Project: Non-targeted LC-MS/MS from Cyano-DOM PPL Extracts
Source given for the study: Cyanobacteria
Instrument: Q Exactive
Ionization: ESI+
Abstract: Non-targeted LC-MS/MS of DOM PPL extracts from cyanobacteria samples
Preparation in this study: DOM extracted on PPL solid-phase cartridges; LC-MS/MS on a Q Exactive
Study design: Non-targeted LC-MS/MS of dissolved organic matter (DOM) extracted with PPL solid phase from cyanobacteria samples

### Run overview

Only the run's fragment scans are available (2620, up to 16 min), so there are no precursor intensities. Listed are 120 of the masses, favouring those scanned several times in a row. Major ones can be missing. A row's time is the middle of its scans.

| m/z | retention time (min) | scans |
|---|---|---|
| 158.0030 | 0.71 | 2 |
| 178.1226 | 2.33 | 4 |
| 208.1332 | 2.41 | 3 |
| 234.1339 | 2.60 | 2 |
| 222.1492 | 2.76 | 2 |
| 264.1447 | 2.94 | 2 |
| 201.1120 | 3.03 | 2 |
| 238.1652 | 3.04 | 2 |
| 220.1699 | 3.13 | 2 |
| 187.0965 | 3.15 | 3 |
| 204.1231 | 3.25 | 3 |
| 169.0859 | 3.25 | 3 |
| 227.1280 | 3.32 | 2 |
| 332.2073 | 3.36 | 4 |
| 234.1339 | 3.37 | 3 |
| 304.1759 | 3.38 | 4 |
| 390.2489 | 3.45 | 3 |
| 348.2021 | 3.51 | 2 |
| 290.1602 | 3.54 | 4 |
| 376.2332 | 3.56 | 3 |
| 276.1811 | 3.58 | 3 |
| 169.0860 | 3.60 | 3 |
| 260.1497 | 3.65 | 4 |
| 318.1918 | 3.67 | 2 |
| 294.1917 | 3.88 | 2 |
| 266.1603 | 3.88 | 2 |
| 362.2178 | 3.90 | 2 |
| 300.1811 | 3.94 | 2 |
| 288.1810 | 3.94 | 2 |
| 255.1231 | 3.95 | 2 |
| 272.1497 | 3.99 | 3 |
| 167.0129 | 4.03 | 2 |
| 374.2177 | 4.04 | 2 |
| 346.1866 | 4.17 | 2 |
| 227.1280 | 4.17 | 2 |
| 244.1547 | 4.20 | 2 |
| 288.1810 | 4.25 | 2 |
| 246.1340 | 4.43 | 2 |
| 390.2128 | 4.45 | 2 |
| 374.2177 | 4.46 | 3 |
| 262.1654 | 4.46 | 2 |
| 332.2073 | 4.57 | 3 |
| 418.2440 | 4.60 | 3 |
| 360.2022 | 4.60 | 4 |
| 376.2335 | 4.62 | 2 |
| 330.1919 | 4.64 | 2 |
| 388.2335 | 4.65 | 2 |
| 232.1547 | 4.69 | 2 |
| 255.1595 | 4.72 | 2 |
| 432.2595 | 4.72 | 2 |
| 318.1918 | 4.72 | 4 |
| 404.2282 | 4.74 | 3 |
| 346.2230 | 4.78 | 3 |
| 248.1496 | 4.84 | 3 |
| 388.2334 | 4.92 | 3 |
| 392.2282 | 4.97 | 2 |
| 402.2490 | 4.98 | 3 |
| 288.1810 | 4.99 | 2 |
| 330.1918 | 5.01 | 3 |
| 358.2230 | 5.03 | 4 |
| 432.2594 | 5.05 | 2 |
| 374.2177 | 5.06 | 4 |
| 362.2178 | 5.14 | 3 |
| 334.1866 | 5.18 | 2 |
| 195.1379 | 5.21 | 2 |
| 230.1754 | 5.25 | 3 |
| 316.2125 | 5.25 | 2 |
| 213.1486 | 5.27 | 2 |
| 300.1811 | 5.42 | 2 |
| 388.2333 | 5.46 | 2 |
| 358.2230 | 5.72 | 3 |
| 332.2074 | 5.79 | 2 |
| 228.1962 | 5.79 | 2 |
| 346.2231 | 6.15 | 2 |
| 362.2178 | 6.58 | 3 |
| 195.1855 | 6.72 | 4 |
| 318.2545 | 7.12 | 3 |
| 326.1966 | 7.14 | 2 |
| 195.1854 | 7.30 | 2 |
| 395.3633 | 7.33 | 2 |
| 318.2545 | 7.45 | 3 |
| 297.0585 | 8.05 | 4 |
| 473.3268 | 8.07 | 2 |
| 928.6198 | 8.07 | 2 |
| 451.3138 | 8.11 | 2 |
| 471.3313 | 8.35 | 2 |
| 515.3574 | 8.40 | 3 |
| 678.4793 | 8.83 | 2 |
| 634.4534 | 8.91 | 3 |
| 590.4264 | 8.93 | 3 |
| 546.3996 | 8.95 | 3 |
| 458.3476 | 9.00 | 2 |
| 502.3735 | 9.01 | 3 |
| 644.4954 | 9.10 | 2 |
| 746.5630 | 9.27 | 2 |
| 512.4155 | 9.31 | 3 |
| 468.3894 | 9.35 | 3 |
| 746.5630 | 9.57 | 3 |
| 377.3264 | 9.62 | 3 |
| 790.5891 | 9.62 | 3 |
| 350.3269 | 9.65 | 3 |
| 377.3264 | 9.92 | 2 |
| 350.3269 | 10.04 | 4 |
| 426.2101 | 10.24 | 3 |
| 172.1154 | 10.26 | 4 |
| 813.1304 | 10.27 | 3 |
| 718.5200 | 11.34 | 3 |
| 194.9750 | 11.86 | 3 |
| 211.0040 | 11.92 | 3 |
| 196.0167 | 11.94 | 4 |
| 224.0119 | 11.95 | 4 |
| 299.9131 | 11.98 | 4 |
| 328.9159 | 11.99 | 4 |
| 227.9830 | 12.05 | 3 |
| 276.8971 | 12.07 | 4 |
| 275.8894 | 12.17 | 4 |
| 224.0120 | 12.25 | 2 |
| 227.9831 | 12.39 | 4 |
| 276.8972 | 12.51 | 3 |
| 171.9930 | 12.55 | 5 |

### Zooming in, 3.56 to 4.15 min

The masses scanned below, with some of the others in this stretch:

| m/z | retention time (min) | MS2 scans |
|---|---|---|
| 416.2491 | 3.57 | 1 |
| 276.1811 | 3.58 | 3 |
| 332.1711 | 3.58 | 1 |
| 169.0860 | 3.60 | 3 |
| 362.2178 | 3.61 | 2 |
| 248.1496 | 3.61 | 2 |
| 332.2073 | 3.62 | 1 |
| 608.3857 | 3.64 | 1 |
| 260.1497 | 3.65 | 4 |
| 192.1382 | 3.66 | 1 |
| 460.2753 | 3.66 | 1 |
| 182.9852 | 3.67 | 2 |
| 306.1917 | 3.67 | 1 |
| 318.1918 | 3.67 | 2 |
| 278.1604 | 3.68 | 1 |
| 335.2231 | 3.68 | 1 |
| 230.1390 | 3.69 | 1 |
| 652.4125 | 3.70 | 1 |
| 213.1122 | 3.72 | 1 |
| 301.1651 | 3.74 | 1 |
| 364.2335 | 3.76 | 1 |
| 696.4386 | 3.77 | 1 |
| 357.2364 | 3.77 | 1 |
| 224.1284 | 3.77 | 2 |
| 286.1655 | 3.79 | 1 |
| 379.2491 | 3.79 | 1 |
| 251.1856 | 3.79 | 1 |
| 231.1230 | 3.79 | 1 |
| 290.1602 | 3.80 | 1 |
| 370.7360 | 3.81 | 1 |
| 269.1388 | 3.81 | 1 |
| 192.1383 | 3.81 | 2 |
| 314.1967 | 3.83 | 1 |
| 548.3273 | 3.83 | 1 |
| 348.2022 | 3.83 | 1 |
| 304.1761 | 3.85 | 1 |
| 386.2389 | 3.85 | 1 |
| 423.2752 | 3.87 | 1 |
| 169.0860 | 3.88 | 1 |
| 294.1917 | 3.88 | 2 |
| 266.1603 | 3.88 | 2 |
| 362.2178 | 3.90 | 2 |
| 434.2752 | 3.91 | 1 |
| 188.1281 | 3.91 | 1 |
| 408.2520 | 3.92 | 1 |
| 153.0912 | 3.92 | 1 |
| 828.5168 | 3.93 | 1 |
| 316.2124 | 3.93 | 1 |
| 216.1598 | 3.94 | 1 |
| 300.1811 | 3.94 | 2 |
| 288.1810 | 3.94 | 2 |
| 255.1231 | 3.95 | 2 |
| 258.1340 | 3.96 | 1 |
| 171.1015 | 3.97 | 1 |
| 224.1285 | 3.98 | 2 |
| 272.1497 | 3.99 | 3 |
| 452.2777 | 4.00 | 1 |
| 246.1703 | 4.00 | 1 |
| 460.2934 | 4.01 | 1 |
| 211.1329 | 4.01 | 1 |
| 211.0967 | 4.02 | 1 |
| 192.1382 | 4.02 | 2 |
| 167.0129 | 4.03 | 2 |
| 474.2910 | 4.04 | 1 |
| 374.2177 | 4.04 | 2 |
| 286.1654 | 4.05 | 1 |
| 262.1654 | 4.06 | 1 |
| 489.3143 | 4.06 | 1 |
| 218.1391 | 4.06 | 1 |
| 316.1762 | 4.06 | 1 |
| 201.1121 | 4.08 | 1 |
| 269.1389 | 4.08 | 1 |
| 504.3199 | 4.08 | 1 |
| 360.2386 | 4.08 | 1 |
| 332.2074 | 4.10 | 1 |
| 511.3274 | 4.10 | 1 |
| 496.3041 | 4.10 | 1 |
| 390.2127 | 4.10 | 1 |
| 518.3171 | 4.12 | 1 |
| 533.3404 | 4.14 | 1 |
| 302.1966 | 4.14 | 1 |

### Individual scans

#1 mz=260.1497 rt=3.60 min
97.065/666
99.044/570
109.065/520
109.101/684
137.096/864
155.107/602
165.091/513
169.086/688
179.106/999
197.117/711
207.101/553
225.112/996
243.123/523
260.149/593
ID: Ion formula C12H22NO5+; adduct and structure open. Estimated probability 1.00.
Assigned peaks: m/z 260.149 C12H22NO5+ (precursor); m/z 243.123 C12H19O5+ (NH3 lost); m/z 225.112 C12H17O4+ (H2O + NH3 lost); m/z 207.101 C12H15O3+ (2 H2O + NH3 lost); m/z 197.117 C11H17O3+ (CH5NO2 lost); m/z 179.106 C11H15O2+; m/z 169.086 C9H13O3+ (C3H9NO2 lost); m/z 165.091 C10H13O2+; m/z 155.107 C9H15O2+; m/z 137.096 C9H13O+; m/z 109.101 C8H13+; m/z 109.065 C7H9O+; m/z 99.044 C5H7O2+; m/z 97.065 C6H9O+

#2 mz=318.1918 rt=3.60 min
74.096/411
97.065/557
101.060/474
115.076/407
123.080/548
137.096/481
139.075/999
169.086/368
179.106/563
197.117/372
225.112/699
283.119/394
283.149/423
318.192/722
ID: Ion formula C15H28NO6+; adduct and structure open. Estimated probability 0.94.
Assigned peaks: m/z 318.192 C15H28NO6+ (precursor); m/z 225.112 C12H17O4+; m/z 197.117 C11H17O3+; m/z 169.086 C9H13O3+; m/z 139.075 C8H11O2+; m/z 137.096 C9H13O+; m/z 123.080 C8H11O+; m/z 115.076 C6H11O2+; m/z 101.060 C5H9O2+; m/z 97.065 C6H9O+

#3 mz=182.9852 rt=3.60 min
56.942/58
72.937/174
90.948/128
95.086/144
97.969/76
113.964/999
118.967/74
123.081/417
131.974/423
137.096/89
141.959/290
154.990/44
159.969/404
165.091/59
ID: Likely inorganic or metal-containing ion. Estimated probability 0.80.

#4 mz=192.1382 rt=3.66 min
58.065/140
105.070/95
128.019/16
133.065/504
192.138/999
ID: Ion formula C12H18NO+; adduct and structure open. Estimated probability 0.91.
Assigned peaks: m/z 192.138 C12H18NO+ (precursor); m/z 133.065 C9H9O+ (C3H9N lost); m/z 105.070 C8H9+ (C4H9NO lost); m/z 58.065 C3H8N+

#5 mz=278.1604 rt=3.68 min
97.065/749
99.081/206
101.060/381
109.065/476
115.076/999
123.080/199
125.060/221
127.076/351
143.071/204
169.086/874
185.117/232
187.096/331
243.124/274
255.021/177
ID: C12H24NO6+; most likely C12H20O6 as [M+NH4]+. No structure assigned. Estimated probability 0.97.
Assigned peaks: m/z 243.124 C12H19O5+ (H2O + NH3 lost); m/z 187.096 C9H15O4+ (C3H9NO2 lost); m/z 185.117 C10H17O3+ (C2H7NO3 lost); m/z 169.086 C9H13O3+; m/z 143.071 C7H11O3+; m/z 127.076 C7H11O2+; m/z 125.060 C7H9O2+; m/z 123.080 C8H11O+; m/z 115.076 C6H11O2+; m/z 109.065 C7H9O+; m/z 101.060 C5H9O2+; m/z 99.081 C6H11O+; m/z 97.065 C6H9O+

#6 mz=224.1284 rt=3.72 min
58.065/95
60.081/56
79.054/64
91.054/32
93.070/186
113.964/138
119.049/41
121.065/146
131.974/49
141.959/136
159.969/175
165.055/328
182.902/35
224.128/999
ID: Ion formula C12H18NO3+; adduct and structure open. Estimated probability 1.00.
Assigned peaks: m/z 224.128 C12H18NO3+ (precursor); m/z 165.055 C9H9O3+ (C3H9N lost); m/z 121.065 C8H9O+; m/z 119.049 C8H7O+; m/z 93.070 C7H9+; m/z 91.054 C7H7+; m/z 79.054 C6H7+; m/z 60.081 C3H10N+; m/z 58.065 C3H8N+

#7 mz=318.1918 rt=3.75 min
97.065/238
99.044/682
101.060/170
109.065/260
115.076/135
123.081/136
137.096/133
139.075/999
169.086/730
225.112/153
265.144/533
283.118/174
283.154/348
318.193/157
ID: C15H28NO6+; most likely C15H24O6 as [M+NH4]+. No structure assigned. Estimated probability 0.98.
Assigned peaks: m/z 318.193 C15H28NO6+ (precursor); m/z 283.154 C15H23O5+ (H2O + NH3 lost); m/z 265.144 C15H21O4+ (2 H2O + NH3 lost); m/z 225.112 C12H17O4+; m/z 169.086 C9H13O3+; m/z 139.075 C8H11O2+; m/z 137.096 C9H13O+; m/z 123.081 C8H11O+; m/z 115.076 C6H11O2+; m/z 109.065 C7H9O+; m/z 101.060 C5H9O2+; m/z 99.044 C5H7O2+; m/z 97.065 C6H9O+

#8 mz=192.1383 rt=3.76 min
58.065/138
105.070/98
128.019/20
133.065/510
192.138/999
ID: Ion formula C12H18NO+; adduct and structure open. Estimated probability 0.91.
Assigned peaks: m/z 192.138 C12H18NO+ (precursor); m/z 133.065 C9H9O+ (C3H9N lost); m/z 105.070 C8H9+ (C4H9NO lost); m/z 58.065 C3H8N+

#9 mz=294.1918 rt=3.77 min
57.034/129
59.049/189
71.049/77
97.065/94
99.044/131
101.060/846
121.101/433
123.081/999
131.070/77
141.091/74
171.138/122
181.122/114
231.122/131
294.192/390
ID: C13H28NO6+; most likely C13H24O6 as [M+NH4]+. No structure assigned. Estimated probability 0.77.
Assigned peaks: m/z 294.192 C13H28NO6+ (precursor); m/z 231.122 C11H19O5+; m/z 181.122 C11H17O2+; m/z 171.138 C10H19O2+; m/z 141.091 C8H13O2+; m/z 131.070 C6H11O3+; m/z 123.081 C8H11O+; m/z 121.101 C9H13+; m/z 101.060 C5H9O2+; m/z 99.044 C5H7O2+; m/z 97.065 C6H9O+; m/z 71.049 C4H7O+; m/z 59.049 C3H7O+; m/z 57.034 C3H5O+

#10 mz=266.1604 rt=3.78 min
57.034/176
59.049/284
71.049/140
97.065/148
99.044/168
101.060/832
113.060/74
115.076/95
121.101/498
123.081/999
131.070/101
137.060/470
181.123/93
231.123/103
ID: C11H24NO6+; most likely C11H20O6 as [M+NH4]+. No structure assigned. Estimated probability 0.74.
Assigned peaks: m/z 231.123 C11H19O5+ (H2O + NH3 lost); m/z 137.060 C8H9O2+; m/z 131.070 C6H11O3+; m/z 123.081 C8H11O+; m/z 121.101 C9H13+; m/z 115.076 C6H11O2+; m/z 113.060 C6H9O2+; m/z 101.060 C5H9O2+; m/z 99.044 C5H7O2+; m/z 97.065 C6H9O+; m/z 71.049 C4H7O+; m/z 59.049 C3H7O+; m/z 57.034 C3H5O+

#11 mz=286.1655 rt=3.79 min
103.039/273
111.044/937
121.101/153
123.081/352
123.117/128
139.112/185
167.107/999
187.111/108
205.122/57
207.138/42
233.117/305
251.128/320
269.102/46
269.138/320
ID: C14H24NO5+; most likely C14H20O5 as [M+NH4]+. No structure assigned. Estimated probability 0.98.
Assigned peaks: m/z 269.138 C14H21O5+ (NH3 lost); m/z 251.128 C14H19O4+ (H2O + NH3 lost); m/z 233.117 C14H17O3+ (2 H2O + NH3 lost); m/z 207.138 C13H19O2+ (CH5NO3 lost); m/z 205.122 C13H17O2+; m/z 187.111 C13H15O+; m/z 167.107 C10H15O2+; m/z 139.112 C9H15O+; m/z 123.117 C9H15+; m/z 123.081 C8H11O+; m/z 121.101 C9H13+; m/z 111.044 C6H7O2+; m/z 103.039 C4H7O3+

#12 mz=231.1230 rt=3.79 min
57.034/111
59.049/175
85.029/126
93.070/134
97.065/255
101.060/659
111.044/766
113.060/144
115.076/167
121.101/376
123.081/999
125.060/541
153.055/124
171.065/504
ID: Ion formula probably C11H19O5+. Estimated probability 0.59.
Assigned peaks: m/z 171.065 C8H11O4+ (C3H8O lost); m/z 153.055 C8H9O3+; m/z 125.060 C7H9O2+; m/z 123.081 C8H11O+; m/z 121.101 C9H13+; m/z 115.076 C6H11O2+; m/z 113.060 C6H9O2+; m/z 111.044 C6H7O2+; m/z 101.060 C5H9O2+; m/z 97.065 C6H9O+; m/z 93.070 C7H9+; m/z 85.029 C4H5O2+; m/z 59.049 C3H7O+; m/z 57.034 C3H5O+

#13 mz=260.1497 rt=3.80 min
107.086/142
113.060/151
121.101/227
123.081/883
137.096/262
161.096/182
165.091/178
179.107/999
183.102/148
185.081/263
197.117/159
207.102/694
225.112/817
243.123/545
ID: C12H22NO5+; most likely C12H18O5 as [M+NH4]+. No structure assigned. Estimated probability 0.97.
Assigned peaks: m/z 243.123 C12H19O5+ (NH3 lost); m/z 225.112 C12H17O4+ (H2O + NH3 lost); m/z 207.102 C12H15O3+ (2 H2O + NH3 lost); m/z 197.117 C11H17O3+ (CH5NO2 lost); m/z 185.081 C9H13O4+ (C3H9NO lost); m/z 183.102 C10H15O3+ (C2H7NO2 lost); m/z 179.107 C11H15O2+; m/z 165.091 C10H13O2+; m/z 161.096 C11H13O+; m/z 137.096 C9H13O+; m/z 123.081 C8H11O+; m/z 121.101 C9H13+; m/z 113.060 C6H9O2+; m/z 107.086 C8H11+

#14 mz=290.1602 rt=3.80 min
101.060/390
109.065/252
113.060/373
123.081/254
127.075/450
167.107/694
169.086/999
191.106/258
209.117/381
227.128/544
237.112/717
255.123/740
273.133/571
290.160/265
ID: Ion formula C13H24NO6+; adduct and structure open. Estimated probability 1.00.
Assigned peaks: m/z 290.160 C13H24NO6+ (precursor); m/z 273.133 C13H21O6+ (NH3 lost); m/z 255.123 C13H19O5+ (H2O + NH3 lost); m/z 237.112 C13H17O4+ (2 H2O + NH3 lost); m/z 227.128 C12H19O4+ (CH5NO2 lost); m/z 209.117 C12H17O3+; m/z 191.106 C12H15O2+; m/z 169.086 C9H13O3+; m/z 167.107 C10H15O2+; m/z 127.075 C7H11O2+; m/z 123.081 C8H11O+; m/z 113.060 C6H9O2+; m/z 109.065 C7H9O+; m/z 101.060 C5H9O2+

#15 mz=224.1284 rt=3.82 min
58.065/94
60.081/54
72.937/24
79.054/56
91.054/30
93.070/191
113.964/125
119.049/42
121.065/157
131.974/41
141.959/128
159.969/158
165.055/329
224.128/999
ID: Ion formula C12H18NO3+; adduct and structure open. Estimated probability 1.00.
Assigned peaks: m/z 224.128 C12H18NO3+ (precursor); m/z 165.055 C9H9O3+ (C3H9N lost); m/z 121.065 C8H9O+; m/z 119.049 C8H7O+; m/z 93.070 C7H9+; m/z 91.054 C7H7+; m/z 79.054 C6H7+; m/z 60.081 C3H10N+; m/z 58.065 C3H8N+

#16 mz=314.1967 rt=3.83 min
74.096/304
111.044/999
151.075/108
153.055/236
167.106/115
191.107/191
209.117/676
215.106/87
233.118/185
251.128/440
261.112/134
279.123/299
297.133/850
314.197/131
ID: Ion formula C16H28NO5+; adduct and structure open. Estimated probability 0.94.
Assigned peaks: m/z 314.197 C16H28NO5+ (precursor); m/z 251.128 C14H19O4+; m/z 233.118 C14H17O3+; m/z 215.106 C14H15O2+; m/z 209.117 C12H17O3+; m/z 167.106 C10H15O2+; m/z 153.055 C8H9O3+; m/z 151.075 C9H11O2+; m/z 111.044 C6H7O2+

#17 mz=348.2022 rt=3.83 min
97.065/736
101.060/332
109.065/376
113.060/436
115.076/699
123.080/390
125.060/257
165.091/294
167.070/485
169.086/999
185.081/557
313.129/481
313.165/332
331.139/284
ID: Ion formula C16H30NO7+; adduct and structure open. Estimated probability 0.96.
Assigned peaks: m/z 313.165 C16H25O6+ (H2O + NH3 lost); m/z 185.081 C9H13O4+; m/z 169.086 C9H13O3+; m/z 167.070 C9H11O3+; m/z 165.091 C10H13O2+; m/z 125.060 C7H9O2+; m/z 123.080 C8H11O+; m/z 115.076 C6H11O2+; m/z 113.060 C6H9O2+; m/z 109.065 C7H9O+; m/z 101.060 C5H9O2+; m/z 97.065 C6H9O+

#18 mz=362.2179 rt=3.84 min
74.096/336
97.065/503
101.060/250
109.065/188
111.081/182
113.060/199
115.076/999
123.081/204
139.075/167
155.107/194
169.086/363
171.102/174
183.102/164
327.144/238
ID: Ion formula probably C17H32NO7+. Estimated probability 0.57.
Assigned peaks: m/z 183.102 C10H15O3+; m/z 171.102 C9H15O3+; m/z 169.086 C9H13O3+; m/z 155.107 C9H15O2+; m/z 139.075 C8H11O2+; m/z 123.081 C8H11O+; m/z 115.076 C6H11O2+; m/z 113.060 C6H9O2+; m/z 111.081 C7H11O+; m/z 109.065 C7H9O+; m/z 101.060 C5H9O2+; m/z 97.065 C6H9O+; m/z 74.096 C4H12N+

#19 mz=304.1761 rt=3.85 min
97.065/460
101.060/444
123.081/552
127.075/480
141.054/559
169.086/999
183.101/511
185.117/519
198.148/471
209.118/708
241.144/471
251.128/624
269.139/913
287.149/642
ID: Ion formula C14H26NO6+; adduct and structure open. Estimated probability 1.00.
Assigned peaks: m/z 287.149 C14H23O6+ (NH3 lost); m/z 269.139 C14H21O5+ (H2O + NH3 lost); m/z 251.128 C14H19O4+ (2 H2O + NH3 lost); m/z 241.144 C13H21O4+ (CH5NO2 lost); m/z 209.118 C12H17O3+; m/z 198.148 C11H20NO2+; m/z 185.117 C10H17O3+; m/z 183.101 C10H15O3+; m/z 169.086 C9H13O3+; m/z 141.054 C7H9O3+; m/z 127.075 C7H11O2+; m/z 123.081 C8H11O+; m/z 101.060 C5H9O2+; m/z 97.065 C6H9O+

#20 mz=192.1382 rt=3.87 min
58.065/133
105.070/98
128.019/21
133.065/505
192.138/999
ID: Ion formula C12H18NO+; adduct and structure open. Estimated probability 0.91.
Assigned peaks: m/z 192.138 C12H18NO+ (precursor); m/z 133.065 C9H9O+ (C3H9N lost); m/z 105.070 C8H9+ (C4H9NO lost); m/z 58.065 C3H8N+

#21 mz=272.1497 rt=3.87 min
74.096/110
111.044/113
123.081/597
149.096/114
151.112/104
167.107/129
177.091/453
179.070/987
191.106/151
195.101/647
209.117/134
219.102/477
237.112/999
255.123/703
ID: Ion formula C13H22NO5+; adduct and structure open. Estimated probability 1.00.
Assigned peaks: m/z 255.123 C13H19O5+ (NH3 lost); m/z 237.112 C13H17O4+ (H2O + NH3 lost); m/z 219.102 C13H15O3+ (2 H2O + NH3 lost); m/z 209.117 C12H17O3+ (CH5NO2 lost); m/z 195.101 C11H15O3+ (C2H7NO2 lost); m/z 191.106 C12H15O2+; m/z 179.070 C10H11O3+; m/z 177.091 C11H13O2+; m/z 167.107 C10H15O2+; m/z 151.112 C10H15O+; m/z 149.096 C10H13O+; m/z 123.081 C8H11O+; m/z 111.044 C6H7O2+

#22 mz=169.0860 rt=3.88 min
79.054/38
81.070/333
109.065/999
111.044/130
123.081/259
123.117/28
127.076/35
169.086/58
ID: Ion formula C9H13O3+; adduct and structure open. Estimated probability 1.00.
Assigned peaks: m/z 169.086 C9H13O3+ (precursor); m/z 123.081 C8H11O+ (CH2O2 lost); m/z 111.044 C6H7O2+ (C3H6O lost); m/z 109.065 C7H9O+ (C2H4O2 lost); m/z 81.070 C6H9+ (C3H4O3 lost)

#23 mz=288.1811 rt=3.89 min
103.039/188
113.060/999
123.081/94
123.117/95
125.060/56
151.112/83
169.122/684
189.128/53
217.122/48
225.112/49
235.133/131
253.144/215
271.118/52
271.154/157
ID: Ion formula C14H26NO5+; adduct and structure open. Estimated probability 1.00.
Assigned peaks: m/z 271.154 C14H23O5+ (NH3 lost); m/z 253.144 C14H21O4+ (H2O + NH3 lost); m/z 235.133 C14H19O3+ (2 H2O + NH3 lost); m/z 225.112 C12H17O4+; m/z 217.122 C14H17O2+; m/z 189.128 C13H17O+; m/z 169.122 C10H17O2+; m/z 151.112 C10H15O+; m/z 125.060 C7H9O2+; m/z 123.117 C9H15+; m/z 123.081 C8H11O+; m/z 113.060 C6H9O2+; m/z 103.039 C4H7O3+

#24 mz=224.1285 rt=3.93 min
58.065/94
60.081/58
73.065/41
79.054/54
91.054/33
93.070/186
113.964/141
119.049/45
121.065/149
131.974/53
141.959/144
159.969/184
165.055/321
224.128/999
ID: Ion formula C12H18NO3+; adduct and structure open. Estimated probability 1.00.
Assigned peaks: m/z 224.128 C12H18NO3+ (precursor); m/z 165.055 C9H9O3+ (C3H9N lost); m/z 121.065 C8H9O+; m/z 119.049 C8H7O+; m/z 93.070 C7H9+; m/z 91.054 C7H7+; m/z 79.054 C6H7+; m/z 73.065 C4H9O+; m/z 60.081 C3H10N+; m/z 58.065 C3H8N+

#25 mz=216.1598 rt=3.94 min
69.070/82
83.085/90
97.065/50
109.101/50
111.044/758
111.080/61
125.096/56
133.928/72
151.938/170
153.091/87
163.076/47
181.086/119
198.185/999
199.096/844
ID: Ion formula probably C11H22NO3+. Much of the strong signal is not assigned to this ion.

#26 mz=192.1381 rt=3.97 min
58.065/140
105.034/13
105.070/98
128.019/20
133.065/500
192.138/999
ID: Ion formula C12H18NO+; adduct and structure open. Estimated probability 0.91.
Assigned peaks: m/z 192.138 C12H18NO+ (precursor); m/z 133.065 C9H9O+ (C3H9N lost); m/z 105.070 C8H9+ (C4H9NO lost); m/z 58.065 C3H8N+

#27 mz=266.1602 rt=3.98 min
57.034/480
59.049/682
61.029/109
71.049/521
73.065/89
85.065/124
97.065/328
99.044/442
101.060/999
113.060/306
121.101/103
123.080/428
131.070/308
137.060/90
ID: C11H24NO6+; most likely C11H20O6 as [M+NH4]+. No structure assigned. Estimated probability 0.90.
Assigned peaks: m/z 137.060 C8H9O2+; m/z 131.070 C6H11O3+; m/z 123.080 C8H11O+; m/z 121.101 C9H13+; m/z 113.060 C6H9O2+; m/z 101.060 C5H9O2+; m/z 99.044 C5H7O2+; m/z 97.065 C6H9O+; m/z 85.065 C5H9O+; m/z 73.065 C4H9O+; m/z 71.049 C4H7O+; m/z 61.029 C2H5O2+; m/z 59.049 C3H7O+; m/z 57.034 C3H5O+

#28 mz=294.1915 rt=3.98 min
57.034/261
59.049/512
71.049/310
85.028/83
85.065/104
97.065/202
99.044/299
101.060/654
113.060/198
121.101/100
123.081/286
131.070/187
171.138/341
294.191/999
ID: Ion formula probably C13H28NO6+. Estimated probability 0.57.
Assigned peaks: m/z 294.191 C13H28NO6+ (precursor); m/z 171.138 C10H19O2+; m/z 131.070 C6H11O3+; m/z 123.081 C8H11O+; m/z 121.101 C9H13+; m/z 113.060 C6H9O2+; m/z 101.060 C5H9O2+; m/z 99.044 C5H7O2+; m/z 97.065 C6H9O+; m/z 85.065 C5H9O+; m/z 85.028 C4H5O2+; m/z 71.049 C4H7O+; m/z 59.049 C3H7O+; m/z 57.034 C3H5O+
Structure candidates for C13H24O6 [M+NH4]+, most likely first: C(COCCOCC1CO1)COCCOCC1CO1 (in silico) 11%; something else 89%

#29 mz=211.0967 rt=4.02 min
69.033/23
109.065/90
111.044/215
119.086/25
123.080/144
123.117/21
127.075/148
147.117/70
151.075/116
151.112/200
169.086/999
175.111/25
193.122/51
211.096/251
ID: C11H15O4+; most likely C11H14O4 as [M+H]+. No structure assigned. Estimated probability 0.86.
Assigned peaks: m/z 211.096 C11H15O4+ (precursor); m/z 169.086 C9H13O3+ (C2H2O lost); m/z 151.075 C9H11O2+ (C2H4O2 lost); m/z 127.075 C7H11O2+ (C4H4O2 lost); m/z 123.080 C8H11O+ (C3H4O3 lost); m/z 111.044 C6H7O2+; m/z 109.065 C7H9O+

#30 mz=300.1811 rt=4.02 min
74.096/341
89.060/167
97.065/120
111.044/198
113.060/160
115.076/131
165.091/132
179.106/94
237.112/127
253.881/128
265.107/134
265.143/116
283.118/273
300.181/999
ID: Ion formula C15H26NO5+; adduct and structure open. Estimated probability 0.98.
Assigned peaks: m/z 300.181 C15H26NO5+ (precursor); m/z 265.143 C15H21O4+ (H2O + NH3 lost); m/z 237.112 C13H17O4+; m/z 179.106 C11H15O2+; m/z 165.091 C10H13O2+; m/z 115.076 C6H11O2+; m/z 113.060 C6H9O2+; m/z 111.044 C6H7O2+; m/z 97.065 C6H9O+; m/z 89.060 C4H9O2+

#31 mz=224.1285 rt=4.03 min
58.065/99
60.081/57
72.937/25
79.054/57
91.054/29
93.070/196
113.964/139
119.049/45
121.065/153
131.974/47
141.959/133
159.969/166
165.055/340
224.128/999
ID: Ion formula C12H18NO3+; adduct and structure open. Estimated probability 1.00.
Assigned peaks: m/z 224.128 C12H18NO3+ (precursor); m/z 165.055 C9H9O3+ (C3H9N lost); m/z 121.065 C8H9O+; m/z 119.049 C8H7O+; m/z 93.070 C7H9+; m/z 91.054 C7H7+; m/z 79.054 C6H7+; m/z 60.081 C3H10N+; m/z 58.065 C3H8N+

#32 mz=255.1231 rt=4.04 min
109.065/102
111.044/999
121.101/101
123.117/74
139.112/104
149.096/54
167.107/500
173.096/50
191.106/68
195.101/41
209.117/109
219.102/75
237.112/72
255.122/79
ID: Ion formula C13H19O5+; adduct and structure open. Estimated probability 0.99.
Assigned peaks: m/z 255.122 C13H19O5+ (precursor); m/z 237.112 C13H17O4+ (H2O lost); m/z 219.102 C13H15O3+ (2 H2O lost); m/z 209.117 C12H17O3+ (CH2O2 lost); m/z 195.101 C11H15O3+ (C2H4O2 lost); m/z 191.106 C12H15O2+ (CH2O2 + H2O lost); m/z 173.096 C12H13O+; m/z 167.107 C10H15O2+ (C3H4O3 lost); m/z 149.096 C10H13O+; m/z 139.112 C9H15O+; m/z 123.117 C9H15+; m/z 121.101 C9H13+; m/z 111.044 C6H7O2+; m/z 109.065 C7H9O+

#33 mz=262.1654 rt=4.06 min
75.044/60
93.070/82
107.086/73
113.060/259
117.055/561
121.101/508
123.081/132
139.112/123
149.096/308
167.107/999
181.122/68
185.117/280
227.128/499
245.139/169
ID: C12H24NO5+; most likely C12H20O5 as [M+NH4]+. No structure assigned. Estimated probability 0.99.
Assigned peaks: m/z 245.139 C12H21O5+ (NH3 lost); m/z 227.128 C12H19O4+ (H2O + NH3 lost); m/z 185.117 C10H17O3+ (C2H7NO2 lost); m/z 181.122 C11H17O2+; m/z 167.107 C10H15O2+; m/z 149.096 C10H13O+; m/z 139.112 C9H15O+; m/z 123.081 C8H11O+; m/z 121.101 C9H13+; m/z 117.055 C5H9O3+; m/z 113.060 C6H9O2+; m/z 107.086 C8H11+; m/z 93.070 C7H9+; m/z 75.044 C3H7O2+

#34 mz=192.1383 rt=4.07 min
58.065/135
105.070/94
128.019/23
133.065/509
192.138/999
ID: Ion formula C12H18NO+; adduct and structure open. Estimated probability 0.91.
Assigned peaks: m/z 192.138 C12H18NO+ (precursor); m/z 133.065 C9H9O+ (C3H9N lost); m/z 105.070 C8H9+ (C4H9NO lost); m/z 58.065 C3H8N+

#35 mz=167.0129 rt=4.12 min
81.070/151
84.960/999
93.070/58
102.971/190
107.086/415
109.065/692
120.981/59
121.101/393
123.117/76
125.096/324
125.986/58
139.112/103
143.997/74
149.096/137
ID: Likely calcium adduct ion: CaC5H7N2O2+. This scan alone may not settle the call. Estimated probability 0.74.

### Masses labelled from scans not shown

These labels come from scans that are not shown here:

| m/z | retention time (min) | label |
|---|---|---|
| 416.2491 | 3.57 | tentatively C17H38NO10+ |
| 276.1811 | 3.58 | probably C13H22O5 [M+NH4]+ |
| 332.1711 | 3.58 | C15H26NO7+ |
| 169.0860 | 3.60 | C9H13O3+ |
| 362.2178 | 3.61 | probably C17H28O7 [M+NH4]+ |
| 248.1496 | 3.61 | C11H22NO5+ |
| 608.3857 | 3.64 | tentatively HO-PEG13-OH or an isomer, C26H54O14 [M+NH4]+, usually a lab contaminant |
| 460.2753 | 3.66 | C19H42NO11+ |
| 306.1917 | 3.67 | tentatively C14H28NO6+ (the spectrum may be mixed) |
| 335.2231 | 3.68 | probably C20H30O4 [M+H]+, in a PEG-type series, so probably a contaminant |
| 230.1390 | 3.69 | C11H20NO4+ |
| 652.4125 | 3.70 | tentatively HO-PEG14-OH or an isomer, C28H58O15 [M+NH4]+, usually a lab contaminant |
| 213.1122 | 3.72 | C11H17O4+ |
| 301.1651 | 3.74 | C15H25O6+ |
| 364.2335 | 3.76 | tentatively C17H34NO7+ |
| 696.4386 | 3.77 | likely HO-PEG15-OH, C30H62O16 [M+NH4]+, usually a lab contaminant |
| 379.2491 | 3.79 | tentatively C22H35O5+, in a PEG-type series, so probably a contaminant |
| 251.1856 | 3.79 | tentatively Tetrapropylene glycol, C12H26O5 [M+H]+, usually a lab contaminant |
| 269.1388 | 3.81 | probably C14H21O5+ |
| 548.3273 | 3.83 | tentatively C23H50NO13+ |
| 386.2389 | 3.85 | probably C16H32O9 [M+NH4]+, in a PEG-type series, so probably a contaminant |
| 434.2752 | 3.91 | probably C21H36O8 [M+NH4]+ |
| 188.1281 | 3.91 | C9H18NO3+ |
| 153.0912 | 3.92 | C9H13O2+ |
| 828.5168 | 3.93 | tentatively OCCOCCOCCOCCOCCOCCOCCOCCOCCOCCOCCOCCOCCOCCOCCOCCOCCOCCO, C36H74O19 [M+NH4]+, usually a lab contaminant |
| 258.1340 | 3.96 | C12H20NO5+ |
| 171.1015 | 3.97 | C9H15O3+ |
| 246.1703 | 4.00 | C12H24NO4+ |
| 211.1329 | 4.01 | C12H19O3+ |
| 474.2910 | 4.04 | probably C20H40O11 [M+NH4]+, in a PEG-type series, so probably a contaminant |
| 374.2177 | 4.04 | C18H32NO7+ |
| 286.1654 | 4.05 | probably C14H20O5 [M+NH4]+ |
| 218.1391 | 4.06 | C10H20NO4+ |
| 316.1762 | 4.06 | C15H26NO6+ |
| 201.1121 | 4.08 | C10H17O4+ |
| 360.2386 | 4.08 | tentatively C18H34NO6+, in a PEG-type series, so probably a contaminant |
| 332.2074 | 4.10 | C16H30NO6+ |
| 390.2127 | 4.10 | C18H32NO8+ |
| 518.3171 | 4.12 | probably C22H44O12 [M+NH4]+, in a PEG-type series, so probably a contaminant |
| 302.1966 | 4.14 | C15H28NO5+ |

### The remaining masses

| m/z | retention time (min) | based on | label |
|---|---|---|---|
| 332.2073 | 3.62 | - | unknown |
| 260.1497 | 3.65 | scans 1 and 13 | probably C12H18O5 [M+NH4]+ |
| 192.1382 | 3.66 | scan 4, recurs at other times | C12H18NO+ (perhaps background, or a peak's tail) |
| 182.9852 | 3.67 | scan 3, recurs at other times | probably an inorganic or metal-containing ion (perhaps background, or a peak's tail) |
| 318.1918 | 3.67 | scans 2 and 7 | probably C15H24O6 [M+NH4]+ |
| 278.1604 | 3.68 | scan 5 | probably C12H20O6 [M+NH4]+ |
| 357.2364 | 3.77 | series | likely an ethoxylated polymer, in a series with steps of C2H4O |
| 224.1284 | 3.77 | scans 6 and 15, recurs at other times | C12H18NO3+ (perhaps background, or a peak's tail) |
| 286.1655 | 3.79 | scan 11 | probably C14H20O5 [M+NH4]+ |
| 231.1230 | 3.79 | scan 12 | tentatively C11H19O5+ |
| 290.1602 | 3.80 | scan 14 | C13H24NO6+ |
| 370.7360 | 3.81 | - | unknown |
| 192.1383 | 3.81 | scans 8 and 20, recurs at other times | C12H18NO+ (perhaps background, or a peak's tail) |
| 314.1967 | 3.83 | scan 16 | C16H28NO5+ |
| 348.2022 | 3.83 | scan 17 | C16H30NO7+ |
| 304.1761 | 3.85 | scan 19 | C14H26NO6+ |
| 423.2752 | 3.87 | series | likely an ethoxylated polymer, in a series with steps of C2H4O |
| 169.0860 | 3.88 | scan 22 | C9H13O3+ |
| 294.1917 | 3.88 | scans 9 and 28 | probably C13H24O6 [M+NH4]+ |
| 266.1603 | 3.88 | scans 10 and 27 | probably C11H20O6 [M+NH4]+ |
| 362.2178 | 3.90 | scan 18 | tentatively C17H32NO7+ |
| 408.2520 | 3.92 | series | likely an ethoxylated polymer, in a series with steps of C2H4O |
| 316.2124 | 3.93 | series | likely an ethoxylated polymer, in a series with steps of C2H4O |
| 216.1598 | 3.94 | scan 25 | tentatively C11H22NO3+ (the spectrum may be mixed) |
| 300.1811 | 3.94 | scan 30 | C15H26NO5+ |
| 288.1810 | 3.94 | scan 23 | C14H26NO5+ |
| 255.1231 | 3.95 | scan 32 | C13H19O5+ |
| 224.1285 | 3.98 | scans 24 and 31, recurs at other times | C12H18NO3+ (perhaps background, or a peak's tail) |
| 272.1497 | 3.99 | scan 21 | C13H22NO5+ |
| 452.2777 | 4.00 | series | likely an ethoxylated polymer, in a series with steps of C2H4O |
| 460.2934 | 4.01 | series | likely an ethoxylated polymer, in a series with steps of C2H4O |
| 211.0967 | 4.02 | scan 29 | probably C11H14O4 [M+H]+ |
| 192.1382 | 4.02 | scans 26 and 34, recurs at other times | C12H18NO+ (perhaps background, or a peak's tail) |
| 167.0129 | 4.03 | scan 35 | probably a calcium adduct ion |
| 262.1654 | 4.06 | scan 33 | probably C12H20O5 [M+NH4]+ |
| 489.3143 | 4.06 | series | likely an ethoxylated polymer, in a series with steps of C2H4O |
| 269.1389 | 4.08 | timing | probably [M+H]+ of the molecule that gives 286.1654 (C14H20O5) |
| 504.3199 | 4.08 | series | likely an ethoxylated polymer, in a series with steps of C2H4O |
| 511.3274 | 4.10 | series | likely an ethoxylated polymer, in a series with steps of C2H4O |
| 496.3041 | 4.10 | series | likely an ethoxylated polymer, in a series with steps of C2H4O |
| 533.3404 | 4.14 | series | likely an ethoxylated polymer, in a series with steps of C2H4O |

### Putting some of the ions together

- At 4.05 min, 2 masses probably come from one molecule, C14H20O5: 286.1654 [M+NH4]+ and 269.1389 [M+H]+.